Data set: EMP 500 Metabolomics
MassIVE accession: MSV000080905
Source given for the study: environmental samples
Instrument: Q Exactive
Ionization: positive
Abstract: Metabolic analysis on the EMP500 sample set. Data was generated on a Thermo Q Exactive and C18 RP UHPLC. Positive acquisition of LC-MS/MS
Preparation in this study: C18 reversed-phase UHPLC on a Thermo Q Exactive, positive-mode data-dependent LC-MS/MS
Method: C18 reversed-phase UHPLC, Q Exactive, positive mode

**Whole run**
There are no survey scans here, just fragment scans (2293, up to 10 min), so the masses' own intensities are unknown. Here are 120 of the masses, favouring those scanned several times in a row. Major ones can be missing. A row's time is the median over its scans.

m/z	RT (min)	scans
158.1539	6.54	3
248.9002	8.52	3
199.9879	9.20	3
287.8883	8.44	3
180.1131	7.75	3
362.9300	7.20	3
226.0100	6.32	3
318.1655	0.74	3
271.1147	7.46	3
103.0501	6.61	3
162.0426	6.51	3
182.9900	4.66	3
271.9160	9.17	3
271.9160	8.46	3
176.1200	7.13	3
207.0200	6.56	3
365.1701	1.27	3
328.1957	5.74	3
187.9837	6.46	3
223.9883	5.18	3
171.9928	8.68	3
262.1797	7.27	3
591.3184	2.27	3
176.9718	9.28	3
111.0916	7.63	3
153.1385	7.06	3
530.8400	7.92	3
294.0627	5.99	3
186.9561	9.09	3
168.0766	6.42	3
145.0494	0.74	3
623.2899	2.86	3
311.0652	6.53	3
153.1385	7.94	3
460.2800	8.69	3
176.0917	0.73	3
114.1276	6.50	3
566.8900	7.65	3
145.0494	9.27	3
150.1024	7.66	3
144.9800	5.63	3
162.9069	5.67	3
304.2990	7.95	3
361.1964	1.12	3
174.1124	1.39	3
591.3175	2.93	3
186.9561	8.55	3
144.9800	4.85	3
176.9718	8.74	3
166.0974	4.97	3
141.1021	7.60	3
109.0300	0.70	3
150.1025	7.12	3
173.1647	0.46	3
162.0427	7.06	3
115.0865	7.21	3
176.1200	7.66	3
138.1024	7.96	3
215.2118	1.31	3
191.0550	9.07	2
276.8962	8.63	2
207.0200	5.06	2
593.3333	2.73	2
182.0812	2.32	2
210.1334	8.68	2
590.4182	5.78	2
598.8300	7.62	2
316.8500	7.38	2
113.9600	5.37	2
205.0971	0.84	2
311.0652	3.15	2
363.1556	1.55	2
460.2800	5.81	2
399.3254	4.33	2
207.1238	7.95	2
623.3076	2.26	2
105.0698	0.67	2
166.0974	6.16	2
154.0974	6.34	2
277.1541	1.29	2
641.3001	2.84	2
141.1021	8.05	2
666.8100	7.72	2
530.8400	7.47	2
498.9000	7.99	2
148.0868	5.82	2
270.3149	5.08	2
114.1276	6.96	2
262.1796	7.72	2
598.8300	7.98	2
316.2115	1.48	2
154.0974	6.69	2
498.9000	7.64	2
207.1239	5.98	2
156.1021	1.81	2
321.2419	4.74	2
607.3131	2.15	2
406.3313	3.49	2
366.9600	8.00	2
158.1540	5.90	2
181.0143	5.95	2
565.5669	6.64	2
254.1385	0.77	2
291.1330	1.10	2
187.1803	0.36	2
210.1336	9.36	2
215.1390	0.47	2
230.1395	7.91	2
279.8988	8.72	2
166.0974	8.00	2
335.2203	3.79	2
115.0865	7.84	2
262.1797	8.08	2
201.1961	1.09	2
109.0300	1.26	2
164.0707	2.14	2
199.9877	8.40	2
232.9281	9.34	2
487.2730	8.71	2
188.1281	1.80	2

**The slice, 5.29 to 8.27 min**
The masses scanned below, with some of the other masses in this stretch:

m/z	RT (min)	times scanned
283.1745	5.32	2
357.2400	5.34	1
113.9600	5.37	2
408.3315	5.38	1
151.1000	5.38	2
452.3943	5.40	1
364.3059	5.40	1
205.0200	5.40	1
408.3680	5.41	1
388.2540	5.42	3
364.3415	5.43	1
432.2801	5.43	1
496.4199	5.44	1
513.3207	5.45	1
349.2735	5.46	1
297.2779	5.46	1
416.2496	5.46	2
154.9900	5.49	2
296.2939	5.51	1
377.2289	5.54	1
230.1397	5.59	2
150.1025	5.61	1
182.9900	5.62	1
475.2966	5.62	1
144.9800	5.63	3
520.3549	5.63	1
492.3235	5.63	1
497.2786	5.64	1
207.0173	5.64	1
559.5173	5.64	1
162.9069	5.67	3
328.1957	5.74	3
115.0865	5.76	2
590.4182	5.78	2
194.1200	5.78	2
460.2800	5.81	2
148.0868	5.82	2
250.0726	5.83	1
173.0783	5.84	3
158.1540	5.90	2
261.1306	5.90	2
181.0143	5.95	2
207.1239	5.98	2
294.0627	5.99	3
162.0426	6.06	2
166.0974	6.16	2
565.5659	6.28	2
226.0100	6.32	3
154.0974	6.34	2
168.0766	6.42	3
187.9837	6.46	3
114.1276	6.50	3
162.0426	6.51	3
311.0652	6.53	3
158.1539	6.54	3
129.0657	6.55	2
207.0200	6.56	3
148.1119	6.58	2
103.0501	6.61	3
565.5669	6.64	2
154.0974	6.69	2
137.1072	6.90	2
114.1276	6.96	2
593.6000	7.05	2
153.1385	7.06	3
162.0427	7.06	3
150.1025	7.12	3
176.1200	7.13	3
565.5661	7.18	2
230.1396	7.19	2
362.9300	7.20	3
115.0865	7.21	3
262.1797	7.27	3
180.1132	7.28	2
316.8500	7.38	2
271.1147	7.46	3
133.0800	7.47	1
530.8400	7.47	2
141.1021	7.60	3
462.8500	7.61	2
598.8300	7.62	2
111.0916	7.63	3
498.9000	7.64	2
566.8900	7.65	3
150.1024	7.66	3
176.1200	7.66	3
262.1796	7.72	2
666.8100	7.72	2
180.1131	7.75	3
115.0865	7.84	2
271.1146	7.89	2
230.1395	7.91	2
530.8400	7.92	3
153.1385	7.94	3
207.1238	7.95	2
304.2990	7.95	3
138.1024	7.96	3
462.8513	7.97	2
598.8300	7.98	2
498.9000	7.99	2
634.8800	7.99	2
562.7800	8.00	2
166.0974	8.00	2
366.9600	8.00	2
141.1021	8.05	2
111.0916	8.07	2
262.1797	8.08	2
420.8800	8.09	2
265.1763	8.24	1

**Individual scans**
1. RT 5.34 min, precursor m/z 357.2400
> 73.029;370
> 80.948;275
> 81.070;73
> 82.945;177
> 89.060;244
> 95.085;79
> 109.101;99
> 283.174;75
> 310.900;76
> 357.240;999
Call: Tentative composition C21H34NaO3+. This scan alone may not settle the call. Estimated probability 0.84.
Chance of each structure for C21H34O3 [M+Na]+:
5alpha-pregnan-3alpha,11beta-diol-20-one, CC(=O)C1CCC2C3CCC4CC(O)CCC4(C)C3C(O)CC12C, p=0.05
CC(=O)C1CCC2C3CC(O)C4CC(O)CCC4(C)C3CCC12C, p=0.05
CC(=O)C1(O)CCC2C3CCC4CC(O)CCC4(C)C3CCC21C, p=0.04
something else, p=0.86
Fragment ions:
m/z 357.240 precursor
m/z 109.101 C8H13+
m/z 95.085 C7H11+
m/z 81.070 C6H9+
m/z 73.029 C3H5O2+

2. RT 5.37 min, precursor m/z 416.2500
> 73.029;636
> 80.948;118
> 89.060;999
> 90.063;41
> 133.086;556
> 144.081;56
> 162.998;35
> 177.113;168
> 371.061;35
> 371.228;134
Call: Ion C17H38NO10+, likely [M+NH4]+ of C17H34O10; structure open. Estimated probability 0.89. Likely class: Carboxylic acids and derivatives.
Chance of each structure for C17H34O10 [M+NH4]+:
O=COCCOCCOCCOCCOCCOCCOCCOCCO (in silico), p=0.21
something else, p=0.79
Fragment ions:
m/z 371.228 C16H35O9+ loss of CH3NO
m/z 177.113 C8H17O4+
m/z 133.086 C6H13O3+
m/z 89.060 C4H9O2+
m/z 73.029 C3H5O2+

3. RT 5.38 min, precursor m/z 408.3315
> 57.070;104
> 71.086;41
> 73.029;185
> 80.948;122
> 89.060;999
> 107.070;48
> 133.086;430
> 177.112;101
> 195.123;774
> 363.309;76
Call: Tentatively 2-[2-[2-(2-dodecoxyethoxy)ethoxy]ethoxy]ethyl formate, CCCCCCCCCCCCOCCOCCOCCOCCOC=O or a related isomer (C21H42O6, [M+NH4]+). Estimated probability 0.70. Likely class: Carboxylic acids and derivatives.
Fragment ions:
m/z 363.309 C20H43O5+ loss of CH3NO
m/z 195.123 C8H19O5+
m/z 107.070 C4H11O3+
m/z 73.029 C3H5O2+
m/z 71.086 C5H11+
m/z 57.070 C4H9+

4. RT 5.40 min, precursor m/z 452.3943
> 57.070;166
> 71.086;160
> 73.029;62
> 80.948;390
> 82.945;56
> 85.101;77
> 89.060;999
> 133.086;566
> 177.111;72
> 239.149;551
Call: [M+NH4]+ of C24H50O6; probably CCCCCCCCCCCCCCOCCOCCOCCOCCOCCO or a near isomer. Estimated probability 0.72. Likely class: Organooxygen compounds.
Fragment ions:
m/z 239.149 C10H23O6+
m/z 85.101 C6H13+
m/z 73.029 C3H5O2+
m/z 71.086 C5H11+
m/z 57.070 C4H9+

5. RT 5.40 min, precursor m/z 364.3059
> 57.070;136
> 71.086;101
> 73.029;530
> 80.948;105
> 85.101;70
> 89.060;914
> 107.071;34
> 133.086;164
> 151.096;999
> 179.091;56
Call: [M+NH4]+ of C19H38O5; probably 2-[2-(2-dodecoxyethoxy)ethoxy]ethyl formate, CCCCCCCCCCCCOCCOCCOCCOC=O or a near isomer. Estimated probability 0.72. Likely class: Carboxylic acids and derivatives.
Fragment ions:
m/z 179.091 C7H15O5+
m/z 151.096 C6H15O4+
m/z 85.101 C6H13+
m/z 73.029 C3H5O2+
m/z 71.086 C5H11+
m/z 57.070 C4H9+

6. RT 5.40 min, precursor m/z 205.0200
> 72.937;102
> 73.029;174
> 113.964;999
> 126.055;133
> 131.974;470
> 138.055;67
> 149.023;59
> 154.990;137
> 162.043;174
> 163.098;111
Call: Likely inorganic or metal-containing ion. Estimated probability 0.80.

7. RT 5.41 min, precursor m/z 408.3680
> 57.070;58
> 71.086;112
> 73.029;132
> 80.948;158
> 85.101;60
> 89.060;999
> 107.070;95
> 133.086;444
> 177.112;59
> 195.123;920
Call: Tentatively 2-[2-[2-(2-tetradecoxyethoxy)ethoxy]ethoxy]ethanol, CCCCCCCCCCCCCCOCCOCCOCCOCCO or a related isomer (C22H46O5, [M+NH4]+). Estimated probability 0.62. Likely class: Organooxygen compounds.
Fragment ions:
m/z 195.123 C8H19O5+
m/z 107.070 C4H11O3+
m/z 85.101 C6H13+
m/z 73.029 C3H5O2+
m/z 71.086 C5H11+
m/z 57.070 C4H9+

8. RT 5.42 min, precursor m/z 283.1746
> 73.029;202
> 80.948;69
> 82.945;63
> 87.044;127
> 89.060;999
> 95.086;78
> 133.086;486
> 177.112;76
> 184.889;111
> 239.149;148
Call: [M+H]+ of C12H26O7, probably Hexaethylene glycol, OCCOCCOCCOCCOCCOCCO. Estimated probability 0.86. Likely class: Organooxygen compounds.
Chance of each structure for C12H26O7 [M+H]+:
Hexaethylene glycol, OCCOCCOCCOCCOCCOCCO, p=0.86
something else, p=0.14
Fragment ions:
m/z 239.149 C10H23O6+ loss of C2H4O
m/z 177.112 C8H17O4+ (*CCOCCOCCOCCO)
m/z 133.086 C6H13O3+ (*CCOCCOCCO)
m/z 95.086 C7H11+
m/z 89.060 C4H9O2+ (*CCOCCO)
m/z 87.044 C4H7O2+
m/z 73.029 C3H5O2+

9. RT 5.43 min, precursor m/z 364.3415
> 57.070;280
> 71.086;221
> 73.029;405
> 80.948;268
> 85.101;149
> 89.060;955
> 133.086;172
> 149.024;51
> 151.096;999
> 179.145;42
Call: [M+NH4]+ of C20H42O4; probably 2-[2-(2-tetradecoxyethoxy)ethoxy]ethanol, CCCCCCCCCCCCCCOCCOCCOCCO or a near isomer. Estimated probability 0.70. Likely class: Organooxygen compounds.
Fragment ions:
m/z 151.096 C6H15O4+
m/z 85.101 C6H13+
m/z 73.029 C3H5O2+
m/z 71.086 C5H11+
m/z 57.070 C4H9+

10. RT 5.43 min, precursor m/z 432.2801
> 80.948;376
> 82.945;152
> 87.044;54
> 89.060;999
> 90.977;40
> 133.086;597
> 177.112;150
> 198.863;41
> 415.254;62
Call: [M+NH4]+ of C18H38O10, probably Nonaethylene glycol, OCCOCCOCCOCCOCCOCCOCCOCCOCCO. Estimated probability 0.84. Likely class: Organooxygen compounds.
Chance of each structure for C18H38O10 [M+NH4]+:
Nonaethylene glycol, OCCOCCOCCOCCOCCOCCOCCOCCOCCO, p=0.84
something else, p=0.16
Fragment ions:
m/z 415.254 C18H39O10+ loss of NH3
m/z 177.112 C8H17O4+ (*CCOCCOCCOCCO)
m/z 133.086 C6H13O3+ (*CCOCCOCCO)
m/z 89.060 C4H9O2+ (*CCOCCO)
m/z 87.044 C4H7O2+

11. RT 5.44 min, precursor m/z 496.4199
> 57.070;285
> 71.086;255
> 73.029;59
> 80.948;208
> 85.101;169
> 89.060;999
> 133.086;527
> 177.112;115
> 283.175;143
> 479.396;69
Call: Tentatively 3,6,9,12,15,18-Hexaoxadotriacontan-1-ol, CCCCCCCCCCCCCCOCCOCCOCCOCCOCCOCCO or a related isomer (C26H54O7, [M+NH4]+). Estimated probability 0.58. Likely class: Organooxygen compounds.
Fragment ions:
m/z 479.396 C26H55O7+ loss of NH3
m/z 283.175 C12H27O7+
m/z 85.101 C6H13+
m/z 73.029 C3H5O2+
m/z 71.086 C5H11+
m/z 57.070 C4H9+

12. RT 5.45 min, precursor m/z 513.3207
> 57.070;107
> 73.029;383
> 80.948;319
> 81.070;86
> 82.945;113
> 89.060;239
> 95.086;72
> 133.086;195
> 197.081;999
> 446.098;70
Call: Tentative composition C31H45O6+. Estimated probability 0.76.
Fragment ions:
m/z 197.081 C10H13O4+
m/z 95.086 C7H11+
m/z 81.070 C6H9+
m/z 73.029 C3H5O2+
m/z 57.070 C4H9+

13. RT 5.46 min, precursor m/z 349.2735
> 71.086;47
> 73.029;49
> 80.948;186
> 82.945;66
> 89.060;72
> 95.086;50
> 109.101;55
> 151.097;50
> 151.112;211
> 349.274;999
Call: Tentative composition C22H37O3+. Estimated probability 0.71.
Chance of each structure for C22H36O3 [M+H]+:
C=CCCC=C(C)CC(C)C=CC=CCC1CC(O)C(C)C(C)(O)O1, p=0.11
CCC(C)(C)C(C)(C=C(C)C)C(=O)OC12CC3CC(CC(O)(C3)C1)C2, p=0.05
13-(5-pentylfuran-2-yl)tridec-8-enoic acid, CCCCCc1ccc(CCCCC=CCCCCCCC(=O)O)o1, p=0.04
something else, p=0.80
Fragment ions:
m/z 349.274 precursor
m/z 151.112 C10H15O+
m/z 109.101 C8H13+
m/z 95.086 C7H11+
m/z 73.029 C3H5O2+
m/z 71.086 C5H11+

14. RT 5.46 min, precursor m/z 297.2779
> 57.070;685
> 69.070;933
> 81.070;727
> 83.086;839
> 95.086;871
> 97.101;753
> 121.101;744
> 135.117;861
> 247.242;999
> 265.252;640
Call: A weak lead: FA 18:1 methyl ester, C19H36O2, [M+H]+. Estimated probability 0.65.
Fragment ions:
m/z 265.252 C18H33O+ loss of CH4O
m/z 247.242 C18H31+
m/z 135.117 C10H15+
m/z 121.101 C9H13+
m/z 97.101 C7H13+
m/z 95.086 C7H11+
m/z 83.086 C6H11+
m/z 81.070 C6H9+
m/z 69.070 C5H9+
m/z 57.070 C4H9+

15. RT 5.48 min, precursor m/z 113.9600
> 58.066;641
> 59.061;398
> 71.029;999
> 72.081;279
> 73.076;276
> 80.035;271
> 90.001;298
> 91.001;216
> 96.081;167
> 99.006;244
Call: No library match. No confident formula.

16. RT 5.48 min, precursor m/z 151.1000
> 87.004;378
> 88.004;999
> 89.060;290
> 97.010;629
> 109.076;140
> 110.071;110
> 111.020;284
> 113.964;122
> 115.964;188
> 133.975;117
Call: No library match. No confident formula.

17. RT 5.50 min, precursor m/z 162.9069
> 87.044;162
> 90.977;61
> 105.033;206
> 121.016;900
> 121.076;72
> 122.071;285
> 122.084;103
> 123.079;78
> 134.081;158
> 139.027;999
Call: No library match. No confident formula.

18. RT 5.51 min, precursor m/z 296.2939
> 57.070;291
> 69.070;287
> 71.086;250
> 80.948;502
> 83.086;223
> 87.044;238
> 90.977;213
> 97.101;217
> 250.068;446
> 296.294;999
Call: Tentative composition C19H38NO+. This scan alone may not settle the call. Estimated probability 0.83.
Fragment ions:
m/z 296.294 precursor
m/z 97.101 C7H13+
m/z 83.086 C6H11+
m/z 71.086 C5H11+
m/z 69.070 C5H9+
m/z 57.070 C4H9+

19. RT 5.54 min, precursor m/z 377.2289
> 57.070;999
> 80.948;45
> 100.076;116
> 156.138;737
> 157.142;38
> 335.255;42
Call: Tentative composition C20H34NaO5+. This ion alone may not settle the call. Estimated probability 0.65.
Fragment ions:
m/z 57.070 C4H9+

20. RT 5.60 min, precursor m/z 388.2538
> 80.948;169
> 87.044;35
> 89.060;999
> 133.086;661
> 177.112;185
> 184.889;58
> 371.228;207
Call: [M+NH4]+ of C16H34O9, probably Octaethylene glycol, OCCOCCOCCOCCOCCOCCOCCOCCO. Estimated probability 0.89. Likely class: Organooxygen compounds.
Chance of each structure for C16H34O9 [M+NH4]+:
Octaethylene glycol, OCCOCCOCCOCCOCCOCCOCCOCCO, p=0.89
something else, p=0.11
Fragment ions:
m/z 371.228 C16H35O9+ loss of NH3
m/z 177.112 C8H17O4+ (*CCOCCOCCOCCO)
m/z 133.086 C6H13O3+ (*CCOCCOCCO)
m/z 89.060 C4H9O2+ (*CCOCCO)

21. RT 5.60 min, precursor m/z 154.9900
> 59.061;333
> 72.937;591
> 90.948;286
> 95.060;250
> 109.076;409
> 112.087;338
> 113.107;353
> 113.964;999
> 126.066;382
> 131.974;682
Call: Reads as iron adduct ion (FeC4H7N2O+). Estimated probability 0.93.

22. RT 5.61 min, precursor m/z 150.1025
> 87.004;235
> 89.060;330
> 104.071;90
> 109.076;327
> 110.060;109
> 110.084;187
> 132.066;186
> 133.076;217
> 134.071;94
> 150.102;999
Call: Composition C8H12N3+; not identified further.

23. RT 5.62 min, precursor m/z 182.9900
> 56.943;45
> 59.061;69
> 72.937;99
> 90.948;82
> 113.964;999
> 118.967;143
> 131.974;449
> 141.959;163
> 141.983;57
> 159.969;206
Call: Likely inorganic or metal-containing ion. Estimated probability 0.80.

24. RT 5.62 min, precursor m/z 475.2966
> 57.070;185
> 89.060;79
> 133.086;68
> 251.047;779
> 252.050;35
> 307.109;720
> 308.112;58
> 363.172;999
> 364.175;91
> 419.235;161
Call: Ion C28H44O4P+, likely [M+H]+ of C28H43O4P; structure open. Estimated probability 0.89. Likely class: Organic phosphoric acids and derivatives.
Fragment ions:
m/z 419.235 C24H36O4P+ loss of C4H8
m/z 363.172 C20H28O4P+
m/z 307.109 C16H20O4P+
m/z 251.047 C12H12O4P+
m/z 57.070 C4H9+

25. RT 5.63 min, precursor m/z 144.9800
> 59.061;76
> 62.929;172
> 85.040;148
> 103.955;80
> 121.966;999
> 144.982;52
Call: Likely inorganic or metal-containing ion. This scan alone may not settle the call. Estimated probability 0.78.

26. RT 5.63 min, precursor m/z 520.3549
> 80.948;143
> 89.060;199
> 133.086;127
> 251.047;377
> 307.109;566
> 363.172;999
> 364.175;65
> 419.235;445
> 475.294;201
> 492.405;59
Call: [M+NH4]+ of C30H47O4P; best candidate, uncertain: bis(2,4-ditert-butylphenyl) ethyl phosphate, CCOP(=O)(Oc1ccc(C(C)(C)C)cc1C(C)(C)C)Oc1ccc(C(C)(C)C)cc1C(C)(C)C. Estimated probability 0.63.
Chance of each structure for C30H47O4P [M+NH4]+:
bis(2,4-ditert-butylphenyl) ethyl phosphate, CCOP(=O)(Oc1ccc(C(C)(C)C)cc1C(C)(C)C)Oc1ccc(C(C)(C)C)cc1C(C)(C)C, p=0.63
something else, p=0.37
Fragment ions:
m/z 419.235 C24H36O4P+
m/z 363.172 C20H28O4P+
m/z 307.109 C16H20O4P+
m/z 251.047 C12H12O4P+

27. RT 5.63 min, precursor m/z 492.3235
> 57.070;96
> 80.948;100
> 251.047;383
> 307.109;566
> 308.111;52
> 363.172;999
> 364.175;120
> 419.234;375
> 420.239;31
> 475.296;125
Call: Comes out with scan 24, and the two masses fit one molecule, C28H43O4P, as [M+H]+ there and [M+NH4]+ here. [M+NH4]+ of C28H43O4P; best candidate, uncertain: bis(2,4-ditert-butylphenyl) hydrogen phosphate, CC(C)(C)c1ccc(OP(=O)(O)Oc2ccc(C(C)(C)C)cc2C(C)(C)C)c(C(C)(C)C)c1. Estimated probability 0.64. Likely class: Organic phosphoric acids and derivatives.
Chance of each structure for C28H43O4P [M+NH4]+:
bis(2,4-ditert-butylphenyl) hydrogen phosphate, CC(C)(C)c1ccc(OP(=O)(O)Oc2ccc(C(C)(C)C)cc2C(C)(C)C)c(C(C)(C)C)c1, p=0.64
bis(2,6-ditert-butylphenyl) hydrogen phosphate, CC(C)(C)c1cccc(C(C)(C)C)c1OP(=O)(O)Oc1c(C(C)(C)C)cccc1C(C)(C)C, p=0.04
bis(3,5-ditert-butylphenyl) hydrogen phosphate, CC(C)(C)c1cc(OP(=O)(O)Oc2cc(C(C)(C)C)cc(C(C)(C)C)c2)cc(C(C)(C)C)c1, p=0.03
something else, p=0.29
Fragment ions:
m/z 475.296 C28H44O4P+ loss of NH3
m/z 419.234 C24H36O4P+ loss of C4H11N
m/z 363.172 C20H28O4P+
m/z 307.109 C16H20O4P+
m/z 251.047 C12H12O4P+
m/z 57.070 C4H9+

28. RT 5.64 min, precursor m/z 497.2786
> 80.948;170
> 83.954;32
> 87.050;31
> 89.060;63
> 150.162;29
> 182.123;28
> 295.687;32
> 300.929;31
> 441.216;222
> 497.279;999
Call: Comes out with scan 27, and together they fit one molecule, C28H43O4P, as [M+NH4]+ there and [M+Na]+ here. From this scan alone: Tentative composition C24H41N4O5S+. This scan alone may not settle the call.

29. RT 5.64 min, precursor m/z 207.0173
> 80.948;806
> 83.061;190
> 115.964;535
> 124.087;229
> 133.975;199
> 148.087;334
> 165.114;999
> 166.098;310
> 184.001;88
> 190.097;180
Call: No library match. No confident formula. Low-mass fragments fit 83.061 C4H7N2+.

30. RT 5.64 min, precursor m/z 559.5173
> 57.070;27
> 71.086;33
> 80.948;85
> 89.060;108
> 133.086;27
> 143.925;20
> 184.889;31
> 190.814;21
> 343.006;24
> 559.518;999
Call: Composition C34H68N2NaO2+; not identified further. This ion alone may not settle the call.

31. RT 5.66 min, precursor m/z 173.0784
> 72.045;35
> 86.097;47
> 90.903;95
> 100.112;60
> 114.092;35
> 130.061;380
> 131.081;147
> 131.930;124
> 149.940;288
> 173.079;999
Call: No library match. No confident formula. Low-mass fragments fit 131.081 C5H11N2O2+.

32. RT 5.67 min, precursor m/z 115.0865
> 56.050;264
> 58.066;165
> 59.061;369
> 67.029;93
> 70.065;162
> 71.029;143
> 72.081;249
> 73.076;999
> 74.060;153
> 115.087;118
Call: Ion C5H11N2O+, likely [M+H]+ of C5H10N2O; structure open. Estimated probability 0.89.
Chance of each structure for C5H10N2O [M+H]+:
N-(1-aminopropylidene)acetamide, CCC(N)=NC(C)=O, p=0.06
N-ethanimidoyl-N-methylacetamide, CC(=N)N(C)C(C)=O, p=0.05
something else, p=0.89
Fragment ions:
m/z 115.087 precursor
m/z 74.060 C3H8NO+ loss of C2H3N
m/z 73.076 C3H9N2+ loss of C2H2O
m/z 72.081 C4H10N+ loss of HNCO
m/z 70.065 C4H8N+ loss of CH3NO
m/z 67.029 C3H3N2+
m/z 59.061 C2H7N2+ loss of C3H4O
m/z 58.066 C3H8N+ loss of C2H3NO
m/z 56.050 C3H6N+ loss of C2H5NO

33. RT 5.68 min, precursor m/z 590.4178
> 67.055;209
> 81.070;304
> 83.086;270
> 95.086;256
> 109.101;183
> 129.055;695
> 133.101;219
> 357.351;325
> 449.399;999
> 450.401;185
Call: Tentative composition C31H61NO7P+. Estimated probability 0.90. Likely class: Glycerophospholipids.
Fragment ions:
m/z 449.399 C29H53O3+
m/z 357.351 C26H45+
m/z 133.101 C10H13+
m/z 129.055 C6H9O3+
m/z 109.101 C8H13+
m/z 95.086 C7H11+
m/z 83.086 C6H11+
m/z 81.070 C6H9+
m/z 67.055 C5H7+

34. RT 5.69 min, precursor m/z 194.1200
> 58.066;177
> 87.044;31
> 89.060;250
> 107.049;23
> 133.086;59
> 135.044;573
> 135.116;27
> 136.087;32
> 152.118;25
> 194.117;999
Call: Ion C11H16NO2+, likely [M+H]+ of C11H15NO2; structure open. Estimated probability 0.89.
Fragment ions:
m/z 194.117 precursor
m/z 135.116 C10H15+ loss of CHNO2
m/z 135.044 C8H7O2+ loss of C3H9N
m/z 107.049 C7H7O+ loss of C4H9NO
m/z 87.044 C4H7O2+
m/z 58.066 C3H8N+

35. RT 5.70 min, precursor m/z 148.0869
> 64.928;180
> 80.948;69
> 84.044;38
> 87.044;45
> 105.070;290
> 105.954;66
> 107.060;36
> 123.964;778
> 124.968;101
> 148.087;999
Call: Composition C8H10N3+; not identified further. This scan alone may not settle the call.

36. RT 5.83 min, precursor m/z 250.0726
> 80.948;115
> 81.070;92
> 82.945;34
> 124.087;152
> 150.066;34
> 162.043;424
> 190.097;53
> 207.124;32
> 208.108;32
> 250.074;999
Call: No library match. No confident formula. Low-mass fragments fit 124.087 C6H10N3+, 81.070 C6H9+.

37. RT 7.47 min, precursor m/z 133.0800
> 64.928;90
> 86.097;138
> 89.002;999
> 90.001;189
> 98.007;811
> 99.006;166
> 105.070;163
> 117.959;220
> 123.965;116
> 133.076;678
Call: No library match. No confident formula. Low-mass fragments fit 86.097 C5H12N+.

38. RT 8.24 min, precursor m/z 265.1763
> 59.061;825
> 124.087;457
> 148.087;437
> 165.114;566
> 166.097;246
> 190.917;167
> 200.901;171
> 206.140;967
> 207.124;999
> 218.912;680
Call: Tentative composition C12H21N6O+. This ion alone may not settle the call. Estimated probability 0.69.
Fragment ions:
m/z 207.124 C10H15N4O+ loss of C2H6N2
m/z 206.140 C10H16N5+ loss of C2H5NO
m/z 166.097 C8H12N3O+ loss of C4H9N3
m/z 165.114 C8H13N4+
m/z 148.087 C8H10N3+
m/z 124.087 C6H10N3+
m/z 59.061 C2H7N2+

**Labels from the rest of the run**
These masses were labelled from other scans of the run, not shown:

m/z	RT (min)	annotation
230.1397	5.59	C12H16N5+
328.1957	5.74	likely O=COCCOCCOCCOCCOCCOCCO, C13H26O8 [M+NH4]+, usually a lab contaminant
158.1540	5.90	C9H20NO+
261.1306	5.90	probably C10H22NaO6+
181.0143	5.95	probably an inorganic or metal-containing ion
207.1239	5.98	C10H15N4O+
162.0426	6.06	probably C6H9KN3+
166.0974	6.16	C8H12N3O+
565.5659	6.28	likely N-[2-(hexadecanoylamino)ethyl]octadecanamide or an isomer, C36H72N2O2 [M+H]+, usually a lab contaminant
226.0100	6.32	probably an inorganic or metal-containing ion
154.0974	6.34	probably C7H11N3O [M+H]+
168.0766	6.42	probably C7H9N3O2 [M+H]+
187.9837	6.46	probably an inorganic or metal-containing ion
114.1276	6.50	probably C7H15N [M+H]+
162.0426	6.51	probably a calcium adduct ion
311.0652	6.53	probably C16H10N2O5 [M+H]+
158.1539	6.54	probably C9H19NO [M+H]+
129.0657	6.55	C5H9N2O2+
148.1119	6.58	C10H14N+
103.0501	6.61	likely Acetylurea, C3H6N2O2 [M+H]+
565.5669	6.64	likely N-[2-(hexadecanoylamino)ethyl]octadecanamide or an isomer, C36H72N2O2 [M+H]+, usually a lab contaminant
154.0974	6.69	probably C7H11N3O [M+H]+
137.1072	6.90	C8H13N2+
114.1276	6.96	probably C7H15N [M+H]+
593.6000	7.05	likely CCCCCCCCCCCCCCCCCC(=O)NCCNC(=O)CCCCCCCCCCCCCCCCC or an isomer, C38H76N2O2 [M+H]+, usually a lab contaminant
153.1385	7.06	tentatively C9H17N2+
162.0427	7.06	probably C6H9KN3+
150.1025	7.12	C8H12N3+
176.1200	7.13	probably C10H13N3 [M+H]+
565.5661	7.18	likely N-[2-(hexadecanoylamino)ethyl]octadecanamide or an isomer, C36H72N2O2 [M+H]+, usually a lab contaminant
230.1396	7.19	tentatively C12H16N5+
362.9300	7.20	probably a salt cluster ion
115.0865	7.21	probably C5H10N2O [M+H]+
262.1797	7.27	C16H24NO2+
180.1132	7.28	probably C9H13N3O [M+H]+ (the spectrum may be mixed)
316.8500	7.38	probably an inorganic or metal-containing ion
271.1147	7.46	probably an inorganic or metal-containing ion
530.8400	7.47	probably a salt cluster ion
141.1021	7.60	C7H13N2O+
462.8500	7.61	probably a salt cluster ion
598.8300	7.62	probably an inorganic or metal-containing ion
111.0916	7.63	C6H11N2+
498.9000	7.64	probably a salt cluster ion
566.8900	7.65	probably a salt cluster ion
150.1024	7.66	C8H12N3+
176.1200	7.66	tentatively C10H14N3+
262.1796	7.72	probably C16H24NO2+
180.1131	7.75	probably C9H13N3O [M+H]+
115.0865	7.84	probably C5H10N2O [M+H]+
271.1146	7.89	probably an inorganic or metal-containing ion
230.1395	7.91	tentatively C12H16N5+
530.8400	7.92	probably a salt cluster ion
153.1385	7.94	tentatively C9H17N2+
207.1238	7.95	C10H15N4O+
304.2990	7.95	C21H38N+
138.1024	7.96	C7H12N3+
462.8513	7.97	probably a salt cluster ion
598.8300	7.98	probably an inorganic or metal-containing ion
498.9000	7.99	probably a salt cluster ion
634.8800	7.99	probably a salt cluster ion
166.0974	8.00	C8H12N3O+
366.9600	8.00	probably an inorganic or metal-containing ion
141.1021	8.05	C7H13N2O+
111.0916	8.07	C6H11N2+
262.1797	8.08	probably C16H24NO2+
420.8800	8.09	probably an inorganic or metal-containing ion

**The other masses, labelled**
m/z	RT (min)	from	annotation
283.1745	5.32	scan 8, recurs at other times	likely Hexaethylene glycol, C12H26O7 [M+H]+, usually a lab contaminant (perhaps background, or a peak's tail)
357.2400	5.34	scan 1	tentatively C21H34NaO3+
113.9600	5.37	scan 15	unlabelled
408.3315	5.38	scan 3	tentatively 2-[2-[2-(2-dodecoxyethoxy)ethoxy]ethoxy]ethyl formate or an isomer, C21H42O6 [M+NH4]+, usually a lab contaminant
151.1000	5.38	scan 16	unlabelled
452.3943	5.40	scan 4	likely CCCCCCCCCCCCCCOCCOCCOCCOCCOCCO or an isomer, C24H50O6 [M+NH4]+, usually a lab contaminant
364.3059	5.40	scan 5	likely 2-[2-(2-dodecoxyethoxy)ethoxy]ethyl formate or an isomer, C19H38O5 [M+NH4]+, usually a lab contaminant
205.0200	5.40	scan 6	probably an inorganic or metal-containing ion
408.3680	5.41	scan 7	tentatively 2-[2-[2-(2-tetradecoxyethoxy)ethoxy]ethoxy]ethanol or an isomer, C22H46O5 [M+NH4]+, usually a lab contaminant
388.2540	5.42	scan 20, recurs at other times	likely Octaethylene glycol, C16H34O9 [M+NH4]+, usually a lab contaminant (perhaps background, or a peak's tail)
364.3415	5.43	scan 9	likely 2-[2-(2-tetradecoxyethoxy)ethoxy]ethanol or an isomer, C20H42O4 [M+NH4]+, usually a lab contaminant
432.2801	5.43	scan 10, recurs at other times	likely Nonaethylene glycol, C18H38O10 [M+NH4]+, usually a lab contaminant (perhaps background, or a peak's tail)
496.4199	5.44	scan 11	tentatively 3,6,9,12,15,18-Hexaoxadotriacontan-1-ol or an isomer, C26H54O7 [M+NH4]+, usually a lab contaminant
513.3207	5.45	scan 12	tentatively C31H45O6+
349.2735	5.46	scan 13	tentatively C22H37O3+
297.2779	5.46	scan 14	tentatively FA 18:1 methyl ester, C19H36O2 [M+H]+
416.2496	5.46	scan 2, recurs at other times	probably C17H34O10 [M+NH4]+ (perhaps background, or a peak's tail)
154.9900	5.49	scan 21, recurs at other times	probably an iron adduct ion (perhaps background, or a peak's tail)
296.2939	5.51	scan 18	tentatively C19H38NO+
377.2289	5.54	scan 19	tentatively C20H34NaO5+
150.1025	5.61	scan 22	probably C8H12N3+
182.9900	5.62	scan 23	probably an inorganic or metal-containing ion
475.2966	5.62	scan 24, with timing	probably [M+H]+ of the molecule that gives 492.3235 (C28H43O4P), usually a lab contaminant
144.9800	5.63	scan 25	probably an inorganic or metal-containing ion
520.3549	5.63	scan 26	tentatively bis(2,4-ditert-butylphenyl) ethyl phosphate, C30H47O4P [M+NH4]+, usually a lab contaminant
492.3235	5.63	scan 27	tentatively bis(2,4-ditert-butylphenyl) hydrogen phosphate, C28H43O4P [M+NH4]+, usually a lab contaminant
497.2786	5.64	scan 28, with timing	tentatively C24H41N4O5S+, though it may just be [M+Na]+ of the molecule that gives 492.3235 (C28H43O4P), usually a lab contaminant
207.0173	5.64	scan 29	unlabelled
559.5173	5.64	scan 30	probably C34H68N2NaO2+
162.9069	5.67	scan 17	unlabelled
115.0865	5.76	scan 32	probably C5H10N2O [M+H]+
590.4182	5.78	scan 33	tentatively C31H61NO7P+
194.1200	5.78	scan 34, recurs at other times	probably C11H15NO2 [M+H]+ (perhaps background, or a peak's tail)
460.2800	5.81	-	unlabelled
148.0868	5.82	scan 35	probably C8H10N3+
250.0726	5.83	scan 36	unlabelled
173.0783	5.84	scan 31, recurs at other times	unlabelled (perhaps background, or a peak's tail)
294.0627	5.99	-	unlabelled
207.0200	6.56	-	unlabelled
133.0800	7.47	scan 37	unlabelled
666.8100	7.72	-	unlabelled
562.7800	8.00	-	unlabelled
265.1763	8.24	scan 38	tentatively C12H21N6O+

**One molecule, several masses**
- At 5.63 min, 2 masses probably come from one molecule, tentatively bis(2,4-ditert-butylphenyl) hydrogen phosphate (C28H43O4P), usually a lab contaminant: 492.3235 [M+NH4]+ and 475.2966 [M+H]+.